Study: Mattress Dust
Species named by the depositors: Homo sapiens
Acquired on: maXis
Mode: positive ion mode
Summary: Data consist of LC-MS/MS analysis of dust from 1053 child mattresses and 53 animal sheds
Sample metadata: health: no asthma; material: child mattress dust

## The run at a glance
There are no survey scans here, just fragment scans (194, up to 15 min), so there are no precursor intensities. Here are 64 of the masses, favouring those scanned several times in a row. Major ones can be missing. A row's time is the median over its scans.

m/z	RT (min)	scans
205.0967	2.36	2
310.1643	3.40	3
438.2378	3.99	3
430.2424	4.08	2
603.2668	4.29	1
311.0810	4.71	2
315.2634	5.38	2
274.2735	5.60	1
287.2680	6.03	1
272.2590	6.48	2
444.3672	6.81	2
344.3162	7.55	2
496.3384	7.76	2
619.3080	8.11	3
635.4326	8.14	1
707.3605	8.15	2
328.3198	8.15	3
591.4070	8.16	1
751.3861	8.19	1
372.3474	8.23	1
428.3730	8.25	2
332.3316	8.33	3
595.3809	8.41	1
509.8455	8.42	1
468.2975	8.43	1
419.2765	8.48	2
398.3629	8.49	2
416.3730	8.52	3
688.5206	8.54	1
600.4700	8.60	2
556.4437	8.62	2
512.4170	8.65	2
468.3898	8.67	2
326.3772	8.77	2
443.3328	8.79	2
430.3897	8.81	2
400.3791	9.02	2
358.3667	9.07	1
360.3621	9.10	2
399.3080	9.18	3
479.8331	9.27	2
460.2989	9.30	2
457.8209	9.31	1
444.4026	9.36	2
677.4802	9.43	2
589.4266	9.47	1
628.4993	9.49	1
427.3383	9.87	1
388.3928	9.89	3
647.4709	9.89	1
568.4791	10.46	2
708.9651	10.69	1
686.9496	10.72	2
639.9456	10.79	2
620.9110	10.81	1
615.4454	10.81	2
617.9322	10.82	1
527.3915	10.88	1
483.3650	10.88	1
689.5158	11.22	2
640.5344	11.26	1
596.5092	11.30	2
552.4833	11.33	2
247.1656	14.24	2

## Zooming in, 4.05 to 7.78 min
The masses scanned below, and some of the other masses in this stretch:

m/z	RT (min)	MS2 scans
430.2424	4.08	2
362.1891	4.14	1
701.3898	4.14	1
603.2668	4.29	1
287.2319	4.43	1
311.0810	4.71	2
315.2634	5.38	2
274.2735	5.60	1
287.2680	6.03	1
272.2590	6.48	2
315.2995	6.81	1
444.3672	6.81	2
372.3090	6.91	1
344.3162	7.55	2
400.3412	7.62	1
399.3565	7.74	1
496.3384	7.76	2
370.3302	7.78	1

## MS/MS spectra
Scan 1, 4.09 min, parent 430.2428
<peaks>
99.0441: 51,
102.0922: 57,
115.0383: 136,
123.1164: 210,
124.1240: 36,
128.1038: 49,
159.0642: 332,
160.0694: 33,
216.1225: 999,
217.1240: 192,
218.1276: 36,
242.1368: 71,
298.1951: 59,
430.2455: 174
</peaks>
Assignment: Likely COC(=O)CCC(=O)OCCN1C(C)(C)CC(OC(=O)CCC(=O)OC)CC1(C)C (C21H35NO8, [M+H]+). (p = 0.78). Likely class: Carboxylic acids and derivatives.
Assigned peaks: 99.0441 C5H7O2+ | 102.0922 C5H12NO+ | 115.0383 C5H7O3+ | 123.1164 C9H15+ | 159.0642 C7H11O4+ | 216.1225 C10H18NO4+ | 242.1368 C12H20NO4+ | 430.2455 C21H36NO8+ precursor
Candidates for C21H35NO8 [M+H]+, with the chance of each: COC(=O)CCC(=O)OCCN1C(C)(C)CC(OC(=O)CCC(=O)OC)CC1(C)C, p=0.78 | not listed, p=0.22

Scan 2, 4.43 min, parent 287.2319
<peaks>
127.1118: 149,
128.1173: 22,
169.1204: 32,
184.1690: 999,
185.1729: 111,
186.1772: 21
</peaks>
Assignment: Likely carboxymethyl-dimethyl-[3-(octanoylamino)propyl]azanium, CCCCCCCC(=O)NCCC[N+](C)(C)CC(=O)[O-] (C15H30N2O3, [M+H]+). (p = 0.82).
Assigned peaks: 127.1118 C8H15O+ | 184.1690 C11H22NO+
Candidates for C15H30N2O3 [M+H]+, with the chance of each: carboxymethyl-dimethyl-[3-(octanoylamino)propyl]azanium, CCCCCCCC(=O)NCCC[N+](C)(C)CC(=O)[O-], p=0.82 | not listed, p=0.18

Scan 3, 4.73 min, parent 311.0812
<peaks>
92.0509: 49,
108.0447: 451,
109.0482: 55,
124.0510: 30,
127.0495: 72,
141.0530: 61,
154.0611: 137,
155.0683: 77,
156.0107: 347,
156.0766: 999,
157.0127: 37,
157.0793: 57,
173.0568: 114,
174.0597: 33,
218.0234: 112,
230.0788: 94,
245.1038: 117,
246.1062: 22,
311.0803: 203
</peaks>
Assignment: Likely Sulfadimethoxine, COc1cc(NS(=O)(=O)c2ccc(N)cc2)nc(OC)n1 (C12H14N4O4S, [M+H]+). (p = 0.78). Likely class: Benzene and substituted derivatives.
Assigned peaks: 92.0509 C6H6N+ | 108.0447 C6H6NO+ | 127.0495 C5H7N2O2+ | 154.0611 C6H8N3O2+ | 156.0107 C6H6NO2S+ | 156.0766 C6H10N3O2+ | 173.0568 C6H9N2O4+ | 218.0234 C6H8N3O4S+ (loss of C6H7N) | 245.1038 C12H13N4O2+ (loss of H2O2S) | 311.0803 C12H15N4O4S+ precursor
Candidates for C12H14N4O4S [M+H]+, with the chance of each: Sulfadimethoxine, COc1cc(NS(=O)(=O)c2ccc(N)cc2)nc(OC)n1, p=0.78 | sulphamoprine, COc1cc(OC)nc(NS(=O)(=O)c2ccc(N)cc2)n1, p=0.09 | Sulfadoxine, COc1ncnc(NS(=O)(=O)c2ccc(N)cc2)c1OC, p=0.05 | not listed, p=0.08

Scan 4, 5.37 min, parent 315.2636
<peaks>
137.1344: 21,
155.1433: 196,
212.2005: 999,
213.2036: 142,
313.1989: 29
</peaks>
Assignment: Tentatively 2-[3-(decanoylamino)propyl-dimethylazaniumyl]acetate, CCCCCCCCCC(=O)NCCC[N+](C)(C)CC(=O)[O-] (C17H34N2O3, [M+H]+). (p = 0.54).
Assigned peaks: 155.1433 C10H19O+ | 212.2005 C13H26NO+
Candidates for C17H34N2O3 [M+H]+, with the chance of each: 2-[3-(decanoylamino)propyl-dimethylazaniumyl]acetate, CCCCCCCCCC(=O)NCCC[N+](C)(C)CC(=O)[O-], p=0.54 | not listed, p=0.46

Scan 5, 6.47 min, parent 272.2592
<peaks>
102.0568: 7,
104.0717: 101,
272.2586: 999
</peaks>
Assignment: The ion is C16H34NO2+. (p = 1.00).
Assigned peaks: 102.0568 C4H8NO2+ | 104.0717 C4H10NO2+ | 272.2586 C16H34NO2+ precursor

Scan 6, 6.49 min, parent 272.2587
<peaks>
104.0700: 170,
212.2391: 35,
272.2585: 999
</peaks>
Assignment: The ion is C16H34NO2+. (p = 1.00).
Assigned peaks: 104.0700 C4H10NO2+ | 212.2391 C14H30N+ (loss of C2H4O2) | 272.2585 C16H34NO2+ precursor

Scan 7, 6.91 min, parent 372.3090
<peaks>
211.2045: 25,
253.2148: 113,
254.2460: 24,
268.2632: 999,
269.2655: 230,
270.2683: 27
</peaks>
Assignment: Best ion formula, uncertain: C21H42NO4+. (p = 0.60).
Assigned peaks: 253.2148 C16H29O2+ | 268.2632 C17H34NO+

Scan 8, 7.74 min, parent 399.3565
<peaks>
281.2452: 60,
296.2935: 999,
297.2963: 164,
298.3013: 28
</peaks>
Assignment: [M+H]+ of C23H46N2O3; probably pendecamaine, CCCCCCCCCCCCCCCC(=O)NCCC[N+](C)(C)CC(=O)[O-] or a near isomer. (p = 0.80). Likely class: Carboxylic acids and derivatives.
Assigned peaks: 281.2452 C18H33O2+ | 296.2935 C19H38NO+

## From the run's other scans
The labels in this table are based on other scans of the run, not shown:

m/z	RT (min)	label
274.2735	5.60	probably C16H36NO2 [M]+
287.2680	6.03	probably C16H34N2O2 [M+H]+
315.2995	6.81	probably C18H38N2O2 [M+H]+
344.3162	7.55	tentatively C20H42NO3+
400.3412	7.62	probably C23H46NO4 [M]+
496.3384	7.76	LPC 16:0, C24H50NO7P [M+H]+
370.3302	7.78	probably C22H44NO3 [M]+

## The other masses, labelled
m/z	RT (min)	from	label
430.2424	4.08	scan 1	likely COC(=O)CCC(=O)OCCN1C(C)(C)CC(OC(=O)CCC(=O)OC)CC1(C)C, C21H35NO8 [M+H]+, usually a lab contaminant
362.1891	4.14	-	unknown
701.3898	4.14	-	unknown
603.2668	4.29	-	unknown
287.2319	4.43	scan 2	likely carboxymethyl-dimethyl-[3-(octanoylamino)propyl]azanium, C15H30N2O3 [M+H]+, usually a lab contaminant
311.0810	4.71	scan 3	likely Sulfadimethoxine, C12H14N4O4S [M+H]+, often an added standard
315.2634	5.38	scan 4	tentatively 2-[3-(decanoylamino)propyl-dimethylazaniumyl]acetate, C17H34N2O3 [M+H]+, usually a lab contaminant
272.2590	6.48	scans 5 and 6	C16H34NO2+
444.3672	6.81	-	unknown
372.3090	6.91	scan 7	tentatively C21H42NO4+
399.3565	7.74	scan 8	likely pendecamaine or an isomer, C23H46N2O3 [M+H]+, usually a lab contaminant